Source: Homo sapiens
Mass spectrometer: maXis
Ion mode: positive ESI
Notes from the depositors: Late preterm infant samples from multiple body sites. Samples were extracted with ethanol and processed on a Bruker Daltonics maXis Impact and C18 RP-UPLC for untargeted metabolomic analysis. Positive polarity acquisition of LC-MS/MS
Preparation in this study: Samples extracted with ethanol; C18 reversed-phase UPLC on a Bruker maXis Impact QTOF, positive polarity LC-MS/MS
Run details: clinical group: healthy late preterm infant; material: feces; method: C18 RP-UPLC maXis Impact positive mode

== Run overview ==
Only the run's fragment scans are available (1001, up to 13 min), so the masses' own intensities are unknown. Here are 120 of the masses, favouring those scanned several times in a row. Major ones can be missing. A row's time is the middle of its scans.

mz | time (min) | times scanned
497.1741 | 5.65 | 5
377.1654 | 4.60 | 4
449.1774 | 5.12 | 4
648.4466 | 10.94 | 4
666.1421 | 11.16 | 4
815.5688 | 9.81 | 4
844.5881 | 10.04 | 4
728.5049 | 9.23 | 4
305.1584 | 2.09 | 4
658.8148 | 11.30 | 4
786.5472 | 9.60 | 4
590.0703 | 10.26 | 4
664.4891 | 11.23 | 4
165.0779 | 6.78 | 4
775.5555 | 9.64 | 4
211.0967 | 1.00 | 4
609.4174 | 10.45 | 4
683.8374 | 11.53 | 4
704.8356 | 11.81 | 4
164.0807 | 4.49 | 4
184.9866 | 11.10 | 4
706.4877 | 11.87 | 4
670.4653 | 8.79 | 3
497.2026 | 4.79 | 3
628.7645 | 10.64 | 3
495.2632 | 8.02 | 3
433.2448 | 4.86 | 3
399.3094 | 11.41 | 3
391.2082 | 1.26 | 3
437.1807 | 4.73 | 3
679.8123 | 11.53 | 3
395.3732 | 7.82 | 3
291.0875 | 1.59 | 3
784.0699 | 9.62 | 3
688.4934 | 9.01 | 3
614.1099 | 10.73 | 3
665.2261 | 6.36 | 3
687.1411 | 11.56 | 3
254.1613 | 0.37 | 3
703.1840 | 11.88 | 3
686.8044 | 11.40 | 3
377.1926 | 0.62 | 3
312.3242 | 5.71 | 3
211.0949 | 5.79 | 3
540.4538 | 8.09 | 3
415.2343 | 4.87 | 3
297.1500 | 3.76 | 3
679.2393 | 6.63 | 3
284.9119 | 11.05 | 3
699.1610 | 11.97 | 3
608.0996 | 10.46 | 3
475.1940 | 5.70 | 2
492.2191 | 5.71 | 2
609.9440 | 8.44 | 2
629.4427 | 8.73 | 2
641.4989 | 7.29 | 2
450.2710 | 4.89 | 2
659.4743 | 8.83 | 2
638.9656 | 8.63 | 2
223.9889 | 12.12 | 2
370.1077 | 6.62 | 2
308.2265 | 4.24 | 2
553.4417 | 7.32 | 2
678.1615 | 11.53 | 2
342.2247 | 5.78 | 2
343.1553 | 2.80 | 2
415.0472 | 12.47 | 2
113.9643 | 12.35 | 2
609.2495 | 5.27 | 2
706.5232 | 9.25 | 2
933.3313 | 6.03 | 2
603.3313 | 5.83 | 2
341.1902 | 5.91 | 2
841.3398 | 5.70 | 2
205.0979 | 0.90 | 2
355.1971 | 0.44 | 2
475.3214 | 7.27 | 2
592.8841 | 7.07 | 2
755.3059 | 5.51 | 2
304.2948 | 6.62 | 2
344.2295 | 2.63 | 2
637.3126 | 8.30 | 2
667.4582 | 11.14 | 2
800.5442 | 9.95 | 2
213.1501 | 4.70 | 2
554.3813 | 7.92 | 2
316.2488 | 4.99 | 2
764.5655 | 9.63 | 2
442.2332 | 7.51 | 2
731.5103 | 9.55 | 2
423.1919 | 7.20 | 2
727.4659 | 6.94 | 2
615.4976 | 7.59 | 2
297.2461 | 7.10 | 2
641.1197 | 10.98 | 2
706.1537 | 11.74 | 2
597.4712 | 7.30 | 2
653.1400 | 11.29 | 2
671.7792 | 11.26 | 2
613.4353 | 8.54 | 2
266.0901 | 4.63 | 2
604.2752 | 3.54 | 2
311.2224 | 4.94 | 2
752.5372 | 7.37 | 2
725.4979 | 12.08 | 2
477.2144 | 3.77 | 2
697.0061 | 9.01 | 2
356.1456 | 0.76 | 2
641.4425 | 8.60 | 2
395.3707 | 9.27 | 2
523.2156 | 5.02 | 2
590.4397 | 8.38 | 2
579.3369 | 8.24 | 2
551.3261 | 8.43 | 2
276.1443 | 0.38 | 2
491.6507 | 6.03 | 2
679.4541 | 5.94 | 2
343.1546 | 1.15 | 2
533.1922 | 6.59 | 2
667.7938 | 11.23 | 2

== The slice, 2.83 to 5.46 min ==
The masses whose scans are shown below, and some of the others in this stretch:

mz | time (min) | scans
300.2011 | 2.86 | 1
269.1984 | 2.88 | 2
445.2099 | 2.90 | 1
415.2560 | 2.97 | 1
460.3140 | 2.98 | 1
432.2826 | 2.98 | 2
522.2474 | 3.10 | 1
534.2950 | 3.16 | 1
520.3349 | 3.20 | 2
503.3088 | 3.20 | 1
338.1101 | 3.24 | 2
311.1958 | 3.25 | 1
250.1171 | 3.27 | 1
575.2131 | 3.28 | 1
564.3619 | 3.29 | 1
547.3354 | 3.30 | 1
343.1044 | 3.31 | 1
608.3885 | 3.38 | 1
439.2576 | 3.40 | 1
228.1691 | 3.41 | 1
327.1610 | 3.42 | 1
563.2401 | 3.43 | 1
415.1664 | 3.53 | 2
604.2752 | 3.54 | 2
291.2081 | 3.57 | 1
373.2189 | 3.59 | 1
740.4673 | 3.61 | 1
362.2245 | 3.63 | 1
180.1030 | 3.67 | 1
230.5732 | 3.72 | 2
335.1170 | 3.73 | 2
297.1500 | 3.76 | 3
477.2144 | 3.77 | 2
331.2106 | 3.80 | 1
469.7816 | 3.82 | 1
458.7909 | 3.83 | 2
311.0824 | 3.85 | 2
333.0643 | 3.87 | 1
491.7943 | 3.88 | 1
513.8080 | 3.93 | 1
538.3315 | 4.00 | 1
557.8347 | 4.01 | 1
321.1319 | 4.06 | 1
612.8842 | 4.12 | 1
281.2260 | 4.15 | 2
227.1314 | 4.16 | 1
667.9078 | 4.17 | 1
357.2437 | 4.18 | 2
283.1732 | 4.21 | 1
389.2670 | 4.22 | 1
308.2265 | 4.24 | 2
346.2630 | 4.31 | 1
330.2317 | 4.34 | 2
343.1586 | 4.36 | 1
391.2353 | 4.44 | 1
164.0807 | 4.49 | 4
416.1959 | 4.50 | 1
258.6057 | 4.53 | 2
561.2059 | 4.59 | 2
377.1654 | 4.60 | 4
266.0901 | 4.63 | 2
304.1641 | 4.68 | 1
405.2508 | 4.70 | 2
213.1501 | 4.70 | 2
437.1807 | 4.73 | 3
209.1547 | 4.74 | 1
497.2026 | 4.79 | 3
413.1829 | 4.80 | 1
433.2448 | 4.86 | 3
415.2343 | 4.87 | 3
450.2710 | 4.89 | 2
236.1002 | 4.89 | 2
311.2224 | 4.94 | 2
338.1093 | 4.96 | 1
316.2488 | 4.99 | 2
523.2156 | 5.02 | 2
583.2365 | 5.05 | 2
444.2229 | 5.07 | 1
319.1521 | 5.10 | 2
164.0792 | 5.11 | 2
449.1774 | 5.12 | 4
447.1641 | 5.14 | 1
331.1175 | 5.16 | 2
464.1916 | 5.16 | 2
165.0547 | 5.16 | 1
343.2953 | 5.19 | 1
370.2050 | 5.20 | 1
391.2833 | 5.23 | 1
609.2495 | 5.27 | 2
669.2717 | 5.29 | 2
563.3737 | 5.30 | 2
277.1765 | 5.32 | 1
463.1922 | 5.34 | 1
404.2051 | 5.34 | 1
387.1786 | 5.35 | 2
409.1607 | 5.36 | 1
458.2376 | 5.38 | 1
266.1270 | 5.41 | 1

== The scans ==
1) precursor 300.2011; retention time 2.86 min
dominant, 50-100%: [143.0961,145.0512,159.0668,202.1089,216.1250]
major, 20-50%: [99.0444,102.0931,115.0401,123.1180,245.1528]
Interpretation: Fragments with one fitting formula: 123.1180 C9H15+. No formula scored well. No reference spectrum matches.

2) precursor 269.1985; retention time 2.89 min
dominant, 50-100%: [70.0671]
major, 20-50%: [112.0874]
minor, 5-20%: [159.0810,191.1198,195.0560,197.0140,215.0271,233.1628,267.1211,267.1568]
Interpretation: Best ion formula, uncertain: C13H25N4O2+. A better scan would help confirm this. (p = 0.69).
Peaks:
  70.0671 C4H8N+
  112.0874 C5H10N3+
  191.1198 C11H15N2O+

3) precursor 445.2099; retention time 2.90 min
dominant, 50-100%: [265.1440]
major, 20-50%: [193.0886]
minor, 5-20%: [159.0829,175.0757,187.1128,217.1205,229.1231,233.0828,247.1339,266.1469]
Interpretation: Ion C21H33O10+, likely [M+H]+ of C21H32O10; structure open. A better scan would help confirm this. (p = 0.76).
Peaks:
  159.0829 C11H11O+
  175.0757 C11H11O2+
  187.1128 C13H15O+
  193.0886 C11H13O3+
  229.1231 C15H17O2+
  233.0828 C13H13O4+
  247.1339 C15H19O3+
  265.1440 C15H21O4+

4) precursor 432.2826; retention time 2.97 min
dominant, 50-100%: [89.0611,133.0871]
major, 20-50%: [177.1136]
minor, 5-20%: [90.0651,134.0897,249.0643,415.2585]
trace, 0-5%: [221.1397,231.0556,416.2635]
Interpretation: [M+NH4]+ of C18H38O10, probably Nonaethylene glycol, OCCOCCOCCOCCOCCOCCOCCOCCOCCO. (p = 0.86).
Peaks:
  89.0611 C4H9O2+
  133.0871 C6H13O3+
  177.1136 C8H17O4+
  221.1397 C10H21O5+
  415.2585 C18H39O10+
Candidates for C18H38O10 [M+NH4]+, with the chance of each:
  0.86 Nonaethylene glycol, OCCOCCOCCOCCOCCOCCOCCOCCOCCO
  0.14 none of these

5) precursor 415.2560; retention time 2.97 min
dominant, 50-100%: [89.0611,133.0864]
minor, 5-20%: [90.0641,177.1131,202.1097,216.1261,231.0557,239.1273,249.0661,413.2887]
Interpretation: Elutes with scan 4, and together they fit one molecule, C18H38O10, as [M+NH4]+ there and [M+H]+ here. [M+H]+ of C18H38O10, probably Nonaethylene glycol, OCCOCCOCCOCCOCCOCCOCCOCCOCCO. (p = 0.78).
Peaks:
  89.0611 C4H9O2+
  133.0864 C6H13O3+
  177.1131 C8H17O4+
Candidates for C18H38O10 [M+H]+, with the chance of each:
  0.78 Nonaethylene glycol, OCCOCCOCCOCCOCCOCCOCCOCCOCCO
  0.22 none of these

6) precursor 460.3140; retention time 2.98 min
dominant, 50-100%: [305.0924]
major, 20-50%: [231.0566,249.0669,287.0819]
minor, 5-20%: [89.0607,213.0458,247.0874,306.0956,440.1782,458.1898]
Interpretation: Best ion formula, uncertain: C20H46NO10+. A better scan would help confirm this. Some main peaks are unassigned, so the spectrum may be mixed.

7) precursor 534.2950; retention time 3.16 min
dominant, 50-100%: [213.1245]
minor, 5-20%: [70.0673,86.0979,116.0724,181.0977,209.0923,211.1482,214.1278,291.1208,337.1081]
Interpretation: Ion C26H40N5O7+, likely [M+H]+ of C26H39N5O7; structure open. A better scan would help confirm this. (p = 0.90).
Peaks:
  70.0673 C4H8N+
  86.0979 C5H12N+
  116.0724 C5H10NO2+
  181.0977 C9H13N2O2+
  209.0923 C10H13N2O3+
  211.1482 C16H19+
  213.1245 C10H17N2O3+
  337.1081 C15H17N2O7+

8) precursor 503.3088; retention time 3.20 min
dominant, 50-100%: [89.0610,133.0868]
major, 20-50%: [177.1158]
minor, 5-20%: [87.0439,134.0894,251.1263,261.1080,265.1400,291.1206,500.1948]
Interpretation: [M+H]+ of C22H46O12, probably undecaethylene glycol, OCCOCCOCCOCCOCCOCCOCCOCCOCCOCCOCCO. A better scan would help confirm this. (p = 0.78).
Peaks:
  87.0439 C4H7O2+
  89.0610 C4H9O2+
  133.0868 C6H13O3+
  251.1263 C14H19O4+
Candidates for C22H46O12 [M+H]+, with the chance of each:
  0.78 undecaethylene glycol, OCCOCCOCCOCCOCCOCCOCCOCCOCCOCCOCCO
  0.22 none of these

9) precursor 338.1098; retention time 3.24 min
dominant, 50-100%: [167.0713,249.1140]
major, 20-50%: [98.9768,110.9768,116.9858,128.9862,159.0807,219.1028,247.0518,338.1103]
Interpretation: Tentatively Diethylene glycol dibenzoate, O=C(OCCOCCOC(=O)c1ccccc1)c1ccccc1 (C18H18O5, [M+Na]+). The selected precursor is its M+1 isotope peak. (p = 0.56)

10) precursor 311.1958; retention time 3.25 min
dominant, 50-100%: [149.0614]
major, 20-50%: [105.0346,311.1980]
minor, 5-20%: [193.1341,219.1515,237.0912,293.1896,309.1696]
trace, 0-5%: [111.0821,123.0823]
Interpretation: Best ion formula, uncertain: C16H27N2O4+. A better scan would help confirm this. (p = 0.87).
Peaks:
  105.0346 C7H5O+
  111.0821 C7H11O+
  123.0823 C8H11O+
  149.0614 C9H9O2+
  193.1341 C11H17N2O+
  219.1515 C13H19N2O+
  293.1896 C16H25N2O3+
  311.1980 C16H27N2O4+ (precursor)

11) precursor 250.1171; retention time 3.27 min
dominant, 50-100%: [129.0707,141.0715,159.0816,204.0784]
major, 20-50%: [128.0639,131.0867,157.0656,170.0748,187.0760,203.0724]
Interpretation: Ion formula C14H17O4+; adduct and structure open. The selected precursor is its M+1 isotope peak. (p = 0.96)

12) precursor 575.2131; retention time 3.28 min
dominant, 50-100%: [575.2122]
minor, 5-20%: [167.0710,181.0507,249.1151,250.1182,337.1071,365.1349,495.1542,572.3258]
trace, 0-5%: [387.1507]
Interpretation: Likely Lyoniside, COc1cc(C2c3c(cc(OC)c(O)c3OC)CC(CO)C2COC2OCC(O)C(O)C2O)cc(OC)c1O or a close isomer (C27H36O12, [M+Na]+). A better scan would help confirm this. (p = 0.74).
Peaks:
  167.0710 C9H11O3+
  181.0507 C9H9O4+
  249.1151 C14H17O4+
  337.1071 C18H18NaO5+
  365.1349 C20H22NaO5+
  387.1507 C14H27O12+
  575.2122 C27H36NaO12+ (precursor)
Candidates for C27H36O12 [M+Na]+, with the chance of each:
  0.23 Lyoniside, COc1cc(C2c3c(cc(OC)c(O)c3OC)CC(CO)C2COC2OCC(O)C(O)C2O)cc(OC)c1O
  0.04 COc1cc(C2c3c(cc(OC)c(OC4OCC(O)C(O)C4O)c3OC)CC(CO)C2CO)cc(OC)c1O
  0.73 none of these

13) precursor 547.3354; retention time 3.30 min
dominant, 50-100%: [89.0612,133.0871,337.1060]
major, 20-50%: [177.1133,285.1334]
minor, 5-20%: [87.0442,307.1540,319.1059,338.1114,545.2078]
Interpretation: Tentatively dodecaethylene glycol, OCCOCCOCCOCCOCCOCCOCCOCCOCCOCCOCCOCCO (C24H50O13, [M+H]+). (p = 0.69). Likely class: Organooxygen compounds. A better scan would help confirm this.
Peaks:
  87.0442 C4H7O2+
  89.0612 C4H9O2+
  133.0871 C6H13O3+
  177.1133 C8H17O4+
  285.1334 C14H21O6+
Candidates for C24H50O13 [M+H]+, with the chance of each:
  0.69 dodecaethylene glycol, OCCOCCOCCOCCOCCOCCOCCOCCOCCOCCOCCOCCO
  0.31 none of these

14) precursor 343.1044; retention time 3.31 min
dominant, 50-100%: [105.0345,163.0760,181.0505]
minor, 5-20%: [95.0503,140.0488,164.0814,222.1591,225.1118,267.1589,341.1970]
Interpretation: [M+H-H2O]+ of C15H20O10; a weak lead is COc1cc(C(=O)OCC2OC(O)C(O)C(O)C2O)cc(OC)c1O or something close to it. (p = 0.51).
Peaks:
  95.0503 C6H7O+
  105.0345 C7H5O+
  163.0760 C10H11O2+
  181.0505 C9H9O4+
  225.1118 C12H17O4+
Candidates for C15H20O10 [M+H-H2O]+, with the chance of each:
  0.30 COc1cc(C(=O)OCC2OC(O)C(O)C(O)C2O)cc(OC)c1O
  0.08 Benzoic acid + 1O, 2MeO, O-Hex, COc1cc(C(=O)OC2OC(CO)C(O)C(O)C2O)cc(OC)c1O
  0.05 COc1cc(C(=O)OC2C(O)OC(CO)C(O)C2O)cc(OC)c1O
  0.04 COc1cc(C(=O)OC2C(O)C(O)OC(CO)C2O)cc(OC)c1O (in silico)
  0.53 none of these

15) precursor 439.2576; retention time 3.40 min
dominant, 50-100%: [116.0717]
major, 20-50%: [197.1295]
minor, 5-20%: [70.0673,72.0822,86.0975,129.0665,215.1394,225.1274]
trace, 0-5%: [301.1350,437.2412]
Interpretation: Ion C21H35N4O6+, likely [M+H]+ of C21H34N4O6; structure open. A better scan would help confirm this. (p = 0.84).
Peaks:
  70.0673 C4H8N+
  72.0822 C4H10N+
  86.0975 C5H12N+
  116.0717 C5H10NO2+
  129.0665 C5H9N2O2+
  197.1295 C10H17N2O2+
  215.1394 C10H19N2O3+
  225.1274 C16H17O+

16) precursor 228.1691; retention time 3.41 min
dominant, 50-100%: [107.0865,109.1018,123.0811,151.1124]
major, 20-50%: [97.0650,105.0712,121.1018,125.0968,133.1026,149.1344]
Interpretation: Ion C13H23O3+, likely [M+H]+ of C13H22O3; structure open. The selected precursor is its M+1 isotope peak. (p = 0.74)

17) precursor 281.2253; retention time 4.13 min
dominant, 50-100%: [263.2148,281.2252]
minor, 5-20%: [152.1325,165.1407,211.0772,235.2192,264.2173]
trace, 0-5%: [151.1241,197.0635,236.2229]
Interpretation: Ion C16H29N2O2+, likely [M+H]+ of C16H28N2O2; structure open. A better scan would help confirm this. (p = 0.88).
Peaks:
  165.1407 C10H17N2+
  235.2192 C15H27N2+
  263.2148 C16H27N2O+
  281.2252 C16H29N2O2+ (precursor)

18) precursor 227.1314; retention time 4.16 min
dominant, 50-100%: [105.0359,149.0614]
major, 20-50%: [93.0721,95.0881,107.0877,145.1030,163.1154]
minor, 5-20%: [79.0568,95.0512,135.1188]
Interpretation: Ion C12H19O4+, likely [M+H]+ of C12H18O4; structure open. Some main peaks are unassigned, so the spectrum may be mixed.

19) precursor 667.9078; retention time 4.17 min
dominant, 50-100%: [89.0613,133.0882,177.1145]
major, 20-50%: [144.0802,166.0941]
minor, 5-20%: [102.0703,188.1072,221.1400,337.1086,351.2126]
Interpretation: Fragments with one fitting formula: 89.0613 C4H9O2+. Commonly read as 89.0613 (polyethylene glycol unit), though other structures fit. No formula scored well. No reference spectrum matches.

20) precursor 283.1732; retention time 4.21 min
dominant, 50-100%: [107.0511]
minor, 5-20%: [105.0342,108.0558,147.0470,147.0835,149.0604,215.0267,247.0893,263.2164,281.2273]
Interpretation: Best ion formula, uncertain: C19H23O2+. A better scan would help confirm this. (p = 0.83).
Peaks:
  105.0342 C7H5O+
  107.0511 C7H7O+
  149.0604 C9H9O2+

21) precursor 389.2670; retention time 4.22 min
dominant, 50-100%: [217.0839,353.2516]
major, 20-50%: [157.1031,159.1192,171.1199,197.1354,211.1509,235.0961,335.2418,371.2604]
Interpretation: Best ion formula, uncertain: C24H37O4+. (p = 0.87). Likely class: Steroids and steroid derivatives.
Peaks:
  157.1031 C12H13+
  159.1192 C12H15+
  197.1354 C15H17+
  211.1509 C16H19+
  235.0961 C13H15O4+
  335.2418 C24H31O+
  353.2516 C24H33O2+
  371.2604 C24H35O3+

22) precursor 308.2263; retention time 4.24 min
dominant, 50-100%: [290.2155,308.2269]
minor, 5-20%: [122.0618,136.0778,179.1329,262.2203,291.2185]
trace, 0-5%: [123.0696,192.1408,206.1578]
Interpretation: Ion C18H30NO3+, likely [M+H]+ of C18H29NO3; structure open. A better scan would help confirm this. (p = 0.83).
Peaks:
  122.0618 C7H8NO+
  136.0778 C8H10NO+
  192.1408 C12H18NO+
  262.2203 C17H28NO+
  290.2155 C18H28NO2+
  308.2269 C18H30NO3+ (precursor)

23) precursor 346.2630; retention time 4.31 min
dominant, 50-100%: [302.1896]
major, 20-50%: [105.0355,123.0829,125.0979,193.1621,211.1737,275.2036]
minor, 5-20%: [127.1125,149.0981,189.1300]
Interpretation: Best ion formula, uncertain: C18H36NO5+. A better scan would help confirm this. Some main peaks are unassigned, so the spectrum may be mixed.

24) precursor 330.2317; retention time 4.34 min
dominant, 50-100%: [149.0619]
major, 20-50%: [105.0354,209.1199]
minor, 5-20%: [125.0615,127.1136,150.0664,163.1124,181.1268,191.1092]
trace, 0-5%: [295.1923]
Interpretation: Ion C17H32NO5+, likely [M+NH4]+ of C17H28O5; structure open. A better scan would help confirm this. (p = 0.74).
Peaks:
  105.0354 C7H5O+
  125.0615 C7H9O2+
  127.1136 C8H15O+
  149.0619 C9H9O2+
  163.1124 C11H15O+
  295.1923 C17H27O4+

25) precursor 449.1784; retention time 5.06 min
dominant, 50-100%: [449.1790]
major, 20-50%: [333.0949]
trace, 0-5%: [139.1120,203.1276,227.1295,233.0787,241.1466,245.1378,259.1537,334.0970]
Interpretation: Best ion formula, uncertain: C21H30NaO9+. A better scan would help confirm this. (p = 0.84).
Peaks:
  139.1120 C9H15O+
  203.1276 C10H19O4+
  227.1295 C12H19O4+
  233.0787 C11H14NaO4+
  241.1466 C13H21O4+
  333.0949 C15H18NaO7+
  449.1790 C21H30NaO9+ (precursor)

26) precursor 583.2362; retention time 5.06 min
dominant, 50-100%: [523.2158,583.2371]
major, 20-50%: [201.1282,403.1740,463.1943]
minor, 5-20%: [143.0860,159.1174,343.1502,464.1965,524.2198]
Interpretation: Best ion formula, uncertain: C26H40NaO13+. (p = 0.58).
Peaks:
  143.0860 C11H11+
  159.1174 C12H15+
  343.1502 C18H24NaO5+
  403.1740 C20H28NaO7+
  523.2158 C24H36NaO11+
  583.2371 C26H40NaO13+ (precursor)

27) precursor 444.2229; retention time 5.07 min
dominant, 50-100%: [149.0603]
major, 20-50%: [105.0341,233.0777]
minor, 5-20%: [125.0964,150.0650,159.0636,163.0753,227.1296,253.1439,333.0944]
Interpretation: Ion C21H34NO9+, likely [M+NH4]+ of C21H30O9; structure open. A better scan would help confirm this. (p = 0.73).
Peaks:
  105.0341 C7H5O+
  125.0964 C8H13O+
  149.0603 C9H9O2+
  163.0753 C10H11O2+
  227.1296 C12H19O4+
  253.1439 C14H21O4+

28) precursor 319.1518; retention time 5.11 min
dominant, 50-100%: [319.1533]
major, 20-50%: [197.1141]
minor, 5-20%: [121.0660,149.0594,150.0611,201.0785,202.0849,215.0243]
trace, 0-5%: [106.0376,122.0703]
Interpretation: Ion C16H24NaO5+, likely [M+Na]+ of C16H24O5; structure open. (p = 0.88). Likely class: Benzene and substituted derivatives. A better scan would help confirm this.
Peaks:
  121.0660 C8H9O+
  197.1141 C9H18NaO3+
  201.0785 C9H13O5+
  319.1533 C16H24NaO5+ (precursor)
Candidates for C16H24O5 [M+Na]+, with the chance of each:
  0.11 2-[2-(2-propoxyethoxy)ethoxy]ethyl benzoate, CCCOCCOCCOCCOC(=O)c1ccccc1 (in silico)
  0.10 2-[2-(2-propan-2-yloxyethoxy)ethoxy]ethyl benzoate, CC(C)OCCOCCOCCOC(=O)c1ccccc1
  0.79 none of these

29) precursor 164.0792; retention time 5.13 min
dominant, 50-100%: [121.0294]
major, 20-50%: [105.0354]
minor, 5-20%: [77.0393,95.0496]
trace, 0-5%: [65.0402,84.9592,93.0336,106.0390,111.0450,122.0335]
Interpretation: Ion formula C10H11O2+; adduct and structure open. The selected precursor is its M+1 isotope peak. (p = 0.97)

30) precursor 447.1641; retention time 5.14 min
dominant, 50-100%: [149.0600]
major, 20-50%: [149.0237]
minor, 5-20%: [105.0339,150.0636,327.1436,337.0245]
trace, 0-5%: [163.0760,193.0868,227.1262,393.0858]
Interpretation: Best ion formula, uncertain: C23H27O9+. (p = 0.90). Likely class: Benzene and substituted derivatives.
Peaks:
  105.0339 C7H5O+
  149.0237 C8H5O3+
  149.0600 C9H9O2+
  163.0760 C10H11O2+
  193.0868 C11H13O3+
  227.1262 C12H19O4+
  327.1436 C16H23O7+
Candidates for C23H26O9 [M+H]+, with the chance of each:
  0.13 O=C(OCCOCCOCCOCCOC(=O)c1ccccc1C(=O)O)c1ccccc1 (in silico)
  0.06 O=C(OCCOCCOC(=O)c1ccccc1C(=O)OCCOCCO)c1ccccc1 (in silico)
  0.81 none of these

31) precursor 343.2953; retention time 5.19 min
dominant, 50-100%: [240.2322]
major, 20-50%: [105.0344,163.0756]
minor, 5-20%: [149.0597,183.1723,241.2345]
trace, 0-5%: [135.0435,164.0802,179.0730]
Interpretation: Ion formula C19H39N2O3+; adduct and structure open. (p = 1.00). Likely class: Carboxylic acids and derivatives.
Peaks:
  105.0344 C7H5O+
  135.0435 C8H7O2+
  149.0597 C9H9O2+
  163.0756 C10H11O2+
  240.2322 C15H30NO+

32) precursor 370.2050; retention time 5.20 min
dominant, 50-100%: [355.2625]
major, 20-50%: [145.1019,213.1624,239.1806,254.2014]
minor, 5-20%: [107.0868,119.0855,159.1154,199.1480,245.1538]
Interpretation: Ion C19H32NO4S+, likely [M+H]+ of C19H31NO4S; structure open. A better scan would help confirm this. (p = 0.88).
Peaks:
  107.0868 C8H11+
  119.0855 C9H11+
  145.1019 C11H13+
  199.1480 C15H19+
  213.1624 C16H21+
  239.1806 C18H23+
  245.1538 C16H21O2+

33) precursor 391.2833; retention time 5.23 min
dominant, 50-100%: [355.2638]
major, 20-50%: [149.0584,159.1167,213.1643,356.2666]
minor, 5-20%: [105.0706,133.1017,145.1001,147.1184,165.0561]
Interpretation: Ion formula C24H39O4+; adduct and structure open. (p = 0.93). Likely class: Steroids and steroid derivatives. A better scan would help confirm this.
Peaks:
  105.0706 C8H9+
  133.1017 C10H13+
  145.1001 C11H13+
  147.1184 C11H15+
  159.1167 C12H15+
  165.0561 C9H9O3+
  213.1643 C16H21+
  355.2638 C24H35O2+

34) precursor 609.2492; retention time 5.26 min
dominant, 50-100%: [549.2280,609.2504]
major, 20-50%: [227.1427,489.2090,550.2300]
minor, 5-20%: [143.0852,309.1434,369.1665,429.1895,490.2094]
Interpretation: Ion C28H42NaO13+, likely [M+Na]+ of C28H42O13; structure open. A better scan would help confirm this. (p = 0.90).
Peaks:
  369.1665 C20H26NaO5+
  429.1895 C22H30NaO7+
  549.2280 C26H38NaO11+
  609.2504 C28H42NaO13+ (precursor)

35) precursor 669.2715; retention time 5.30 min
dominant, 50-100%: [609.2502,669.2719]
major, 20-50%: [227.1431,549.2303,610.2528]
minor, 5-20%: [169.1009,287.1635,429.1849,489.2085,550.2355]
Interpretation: Best ion formula, uncertain: C30H46NaO15+. A better scan would help confirm this. (p = 0.73).
Peaks:
  489.2085 C24H34NaO9+
  609.2502 C28H42NaO13+
  669.2719 C30H46NaO15+ (precursor)

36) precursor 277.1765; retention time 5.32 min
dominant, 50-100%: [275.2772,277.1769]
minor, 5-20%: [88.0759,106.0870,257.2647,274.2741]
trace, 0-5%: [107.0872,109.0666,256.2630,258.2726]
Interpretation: Ion formula C15H26NaO3+; adduct and structure open. Some main peaks are unassigned, so the spectrum may be mixed.

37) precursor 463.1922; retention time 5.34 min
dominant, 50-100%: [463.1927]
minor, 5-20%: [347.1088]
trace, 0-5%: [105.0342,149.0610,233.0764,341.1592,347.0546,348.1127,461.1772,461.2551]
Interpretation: Ion C22H32NaO9+, likely [M+Na]+ of C22H32O9; structure open. (p = 0.86).
Peaks:
  105.0342 C7H5O+
  149.0610 C9H9O2+
  347.1088 C16H20NaO7+
  463.1927 C22H32NaO9+ (precursor)

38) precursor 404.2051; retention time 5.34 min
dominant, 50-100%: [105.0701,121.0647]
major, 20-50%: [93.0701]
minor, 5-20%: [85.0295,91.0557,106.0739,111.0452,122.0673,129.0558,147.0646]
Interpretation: Ion C22H30NO6+, likely [M+NH4]+ of C22H26O6; structure open. (p = 0.95).
Peaks:
  85.0295 C4H5O2+
  91.0557 C7H7+
  93.0701 C7H9+
  105.0701 C8H9+
  111.0452 C6H7O2+
  121.0647 C8H9O+
  129.0558 C6H9O3+
  147.0646 C6H11O4+
Candidates for C22H26O6 [M+NH4]+, with the chance of each:
  0.47 Cc1ccc(C2OC3COC(c4ccc(C)cc4)OC3C(C(O)CO)O2)cc1
  0.09 Cc1ccc(C2OCC(C(O)C(O)C3COC(c4ccc(C)cc4)O3)O2)cc1
  0.04 Cc1ccccc1C1OC2COC(c3ccccc3C)OC2C(C(O)CO)O1
  0.03 Cc1ccc(C2OCC(C3OC(c4ccc(C)cc4)OC3C(O)CO)O2)cc1
  0.37 none of these

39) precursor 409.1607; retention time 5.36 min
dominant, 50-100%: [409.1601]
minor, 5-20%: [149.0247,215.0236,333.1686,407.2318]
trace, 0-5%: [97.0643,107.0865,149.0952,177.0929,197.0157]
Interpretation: Comes out with scan 38, and the two masses fit one molecule, C22H26O6, as [M+NH4]+ there and [M+Na]+ here. So this ion is probably C22H26NaO6+.
Peaks:
  107.0865 C8H11+
  149.0247 C8H5O3+
  177.0929 C11H13O2+
  409.1601 C22H26NaO6+ (precursor)
Candidates for C22H26O6 [M+Na]+, with the chance of each:
  0.12 Cc1cccc(C2OC3COC(c4cccc(C)c4)OC3C(C(O)CO)O2)c1
  0.88 none of these

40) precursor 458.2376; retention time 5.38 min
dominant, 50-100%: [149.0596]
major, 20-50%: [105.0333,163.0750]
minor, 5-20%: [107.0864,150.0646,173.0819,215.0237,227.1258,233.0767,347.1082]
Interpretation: Elutes with scan 37, and the two masses fit one molecule, C22H32O9, as [M+Na]+ there and [M+NH4]+ here. The ion is then C22H36NO9+.
Peaks:
  105.0333 C7H5O+
  107.0864 C8H11+
  149.0596 C9H9O2+
  163.0750 C10H11O2+
  173.0819 C8H13O4+

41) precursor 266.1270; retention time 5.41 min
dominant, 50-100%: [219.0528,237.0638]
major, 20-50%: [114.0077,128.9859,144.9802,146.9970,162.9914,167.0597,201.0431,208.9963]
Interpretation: No formula scored well. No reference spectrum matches.

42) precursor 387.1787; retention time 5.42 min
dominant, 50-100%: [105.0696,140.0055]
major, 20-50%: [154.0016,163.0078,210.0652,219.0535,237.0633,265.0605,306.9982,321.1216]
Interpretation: Appears at about the same time as scan 38, and together they fit one molecule, C22H26O6, as [M+NH4]+ there and [M+H]+ here. The ion is then C22H27O6+.

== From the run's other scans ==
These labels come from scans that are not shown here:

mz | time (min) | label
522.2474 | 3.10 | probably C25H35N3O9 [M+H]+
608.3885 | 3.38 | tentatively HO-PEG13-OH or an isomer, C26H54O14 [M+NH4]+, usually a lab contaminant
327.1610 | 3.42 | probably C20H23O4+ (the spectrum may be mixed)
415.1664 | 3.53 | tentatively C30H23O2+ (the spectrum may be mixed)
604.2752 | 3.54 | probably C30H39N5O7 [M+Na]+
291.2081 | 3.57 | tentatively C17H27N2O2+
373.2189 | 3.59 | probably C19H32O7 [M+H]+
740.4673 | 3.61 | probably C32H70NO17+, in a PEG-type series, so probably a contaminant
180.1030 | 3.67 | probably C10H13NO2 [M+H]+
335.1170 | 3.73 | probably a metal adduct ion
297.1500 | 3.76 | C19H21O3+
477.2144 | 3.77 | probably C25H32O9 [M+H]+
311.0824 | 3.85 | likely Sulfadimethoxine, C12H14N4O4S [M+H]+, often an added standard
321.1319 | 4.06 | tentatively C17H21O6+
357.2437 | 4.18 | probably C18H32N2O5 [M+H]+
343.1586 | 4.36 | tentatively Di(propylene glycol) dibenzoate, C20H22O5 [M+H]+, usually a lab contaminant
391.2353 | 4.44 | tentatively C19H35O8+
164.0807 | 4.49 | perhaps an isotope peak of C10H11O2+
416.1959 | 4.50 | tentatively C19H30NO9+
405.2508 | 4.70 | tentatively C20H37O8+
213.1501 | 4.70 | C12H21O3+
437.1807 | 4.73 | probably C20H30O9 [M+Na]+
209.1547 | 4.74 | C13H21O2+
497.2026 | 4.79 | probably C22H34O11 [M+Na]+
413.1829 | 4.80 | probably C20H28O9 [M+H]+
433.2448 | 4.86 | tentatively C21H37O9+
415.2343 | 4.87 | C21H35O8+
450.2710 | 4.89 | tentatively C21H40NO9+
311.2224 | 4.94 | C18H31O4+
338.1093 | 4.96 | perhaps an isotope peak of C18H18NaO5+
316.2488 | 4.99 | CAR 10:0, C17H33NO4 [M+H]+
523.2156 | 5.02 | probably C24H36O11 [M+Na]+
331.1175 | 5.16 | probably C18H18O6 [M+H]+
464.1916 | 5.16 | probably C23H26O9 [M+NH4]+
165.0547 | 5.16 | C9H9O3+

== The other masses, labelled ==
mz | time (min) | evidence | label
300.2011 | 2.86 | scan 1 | unknown
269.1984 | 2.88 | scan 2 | tentatively C13H25N4O2+
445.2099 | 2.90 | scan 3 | probably C21H32O10 [M+H]+
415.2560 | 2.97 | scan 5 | likely Nonaethylene glycol, C18H38O10 [M+H]+, usually a lab contaminant
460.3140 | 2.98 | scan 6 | tentatively C20H46NO10+ (the spectrum may be mixed)
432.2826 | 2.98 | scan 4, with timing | probably [M+NH4]+ of the molecule that gives 415.2560 (likely Nonaethylene glycol), usually a lab contaminant
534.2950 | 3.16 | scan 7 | probably C26H39N5O7 [M+H]+
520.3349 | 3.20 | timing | probably [M+NH4]+ of the molecule that gives 503.3088 (likely undecaethylene glycol), usually a lab contaminant
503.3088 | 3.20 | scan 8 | likely undecaethylene glycol, C22H46O12 [M+H]+, usually a lab contaminant
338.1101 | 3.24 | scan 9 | perhaps an isotope peak of C18H18NaO5+
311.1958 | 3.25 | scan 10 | tentatively C16H27N2O4+
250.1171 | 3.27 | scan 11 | perhaps an isotope peak of C14H17O4+
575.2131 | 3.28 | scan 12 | likely Lyoniside or an isomer, C27H36O12 [M+Na]+
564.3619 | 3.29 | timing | probably [M+NH4]+ of the molecule that gives 547.3354 (tentatively dodecaethylene glycol), usually a lab contaminant
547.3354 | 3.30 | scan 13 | tentatively dodecaethylene glycol, C24H50O13 [M+H]+, usually a lab contaminant
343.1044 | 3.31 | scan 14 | tentatively COc1cc(C(=O)OCC2OC(O)C(O)C(O)C2O)cc(OC)c1O or an isomer, C15H20O10 [M+H-H2O]+
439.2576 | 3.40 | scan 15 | probably C21H34N4O6 [M+H]+
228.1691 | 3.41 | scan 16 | perhaps an isotope peak of C13H23O3+
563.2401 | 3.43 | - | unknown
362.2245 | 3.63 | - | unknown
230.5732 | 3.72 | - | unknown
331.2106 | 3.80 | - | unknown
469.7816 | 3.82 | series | likely a PEG-type polymer or detergent, one of a series with steps of C2H4O
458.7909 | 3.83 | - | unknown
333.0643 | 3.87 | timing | probably [M+Na]+ of the molecule that gives 311.0824 (likely Sulfadimethoxine), often an added standard
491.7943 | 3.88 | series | likely a PEG-type polymer or detergent, one of a series with steps of C2H4O
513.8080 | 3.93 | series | likely a PEG-type polymer or detergent, one of a series with steps of C2H4O
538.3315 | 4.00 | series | likely a PEG-type polymer or detergent, one of a series with steps of C2H4O
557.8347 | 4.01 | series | likely a PEG-type polymer or detergent, one of a series with steps of C2H4O
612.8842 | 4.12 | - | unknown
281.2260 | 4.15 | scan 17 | probably C16H28N2O2 [M+H]+
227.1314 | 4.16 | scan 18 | probably C12H18O4 [M+H]+ (the spectrum may be mixed)
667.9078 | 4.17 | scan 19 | unknown
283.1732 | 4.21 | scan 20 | tentatively C19H23O2+
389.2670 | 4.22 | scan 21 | tentatively C24H37O4+
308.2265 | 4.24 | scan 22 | probably C18H29NO3 [M+H]+
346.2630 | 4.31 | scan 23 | tentatively C18H36NO5+ (the spectrum may be mixed)
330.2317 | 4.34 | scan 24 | probably C17H28O5 [M+NH4]+
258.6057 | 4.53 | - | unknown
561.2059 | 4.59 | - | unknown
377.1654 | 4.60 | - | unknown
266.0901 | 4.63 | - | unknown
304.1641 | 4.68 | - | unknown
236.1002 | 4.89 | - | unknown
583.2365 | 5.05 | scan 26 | tentatively C26H40NaO13+
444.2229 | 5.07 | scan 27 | probably C21H30O9 [M+NH4]+
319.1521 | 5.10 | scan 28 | probably C16H24O5 [M+Na]+
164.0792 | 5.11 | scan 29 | perhaps an isotope peak of C10H11O2+
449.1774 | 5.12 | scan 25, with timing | probably [M+Na]+ of the molecule that gives 444.2229 (C21H30O9)
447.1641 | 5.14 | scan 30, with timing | probably [M+H]+ of the molecule that gives 464.1916 (C23H26O9)
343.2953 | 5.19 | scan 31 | C19H39N2O3+
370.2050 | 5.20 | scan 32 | probably C19H31NO4S [M+H]+
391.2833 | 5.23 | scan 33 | probably C24H39O4+
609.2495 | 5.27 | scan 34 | probably C28H42O13 [M+Na]+
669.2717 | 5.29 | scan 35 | tentatively C30H46NaO15+
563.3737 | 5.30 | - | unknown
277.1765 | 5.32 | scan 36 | probably C15H26NaO3+ (the spectrum may be mixed)
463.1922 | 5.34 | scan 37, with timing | probably [M+Na]+ of the molecule that gives 458.2376 (C22H32O9)
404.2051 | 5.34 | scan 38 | probably C22H26O6 [M+NH4]+
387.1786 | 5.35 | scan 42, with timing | probably [M+H]+ of the molecule that gives 404.2051 (C22H26O6)
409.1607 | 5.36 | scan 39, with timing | probably [M+Na]+ of the molecule that gives 404.2051 (C22H26O6)
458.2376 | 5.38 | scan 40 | probably C22H32O9 [M+NH4]+
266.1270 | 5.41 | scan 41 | unknown

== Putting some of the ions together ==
- At 2.97 min, 2 masses probably come from one molecule, likely Nonaethylene glycol (C18H38O10), usually a lab contaminant: 415.2560 [M+H]+ and 432.2826 [M+NH4]+.
- At 3.20 min, 2 masses probably come from one molecule, likely undecaethylene glycol (C22H46O12), usually a lab contaminant: 503.3088 [M+H]+ and 520.3349 [M+NH4]+.
- At 3.30 min, 2 masses probably come from one molecule, tentatively dodecaethylene glycol (C24H50O13), usually a lab contaminant: 547.3354 [M+H]+ and 564.3619 [M+NH4]+.
- At 3.85 min, 2 masses probably come from one molecule, likely Sulfadimethoxine (C12H14N4O4S), often an added standard: 311.0824 [M+H]+ and 333.0643 [M+Na]+.
- At 5.07 min, 2 masses probably come from one molecule, C21H30O9: 444.2229 [M+NH4]+ and 449.1774 [M+Na]+.
- At 5.16 min, 2 masses probably come from one molecule, C23H26O9: 464.1916 [M+NH4]+ and 447.1641 [M+H]+.
- At 5.34 min, 3 masses probably come from one molecule, C22H26O6: 404.2051 [M+NH4]+, 387.1786 [M+H]+ and 409.1607 [M+Na]+.
- At 5.38 min, 2 masses probably come from one molecule, C22H32O9: 458.2376 [M+NH4]+ and 463.1922 [M+Na]+.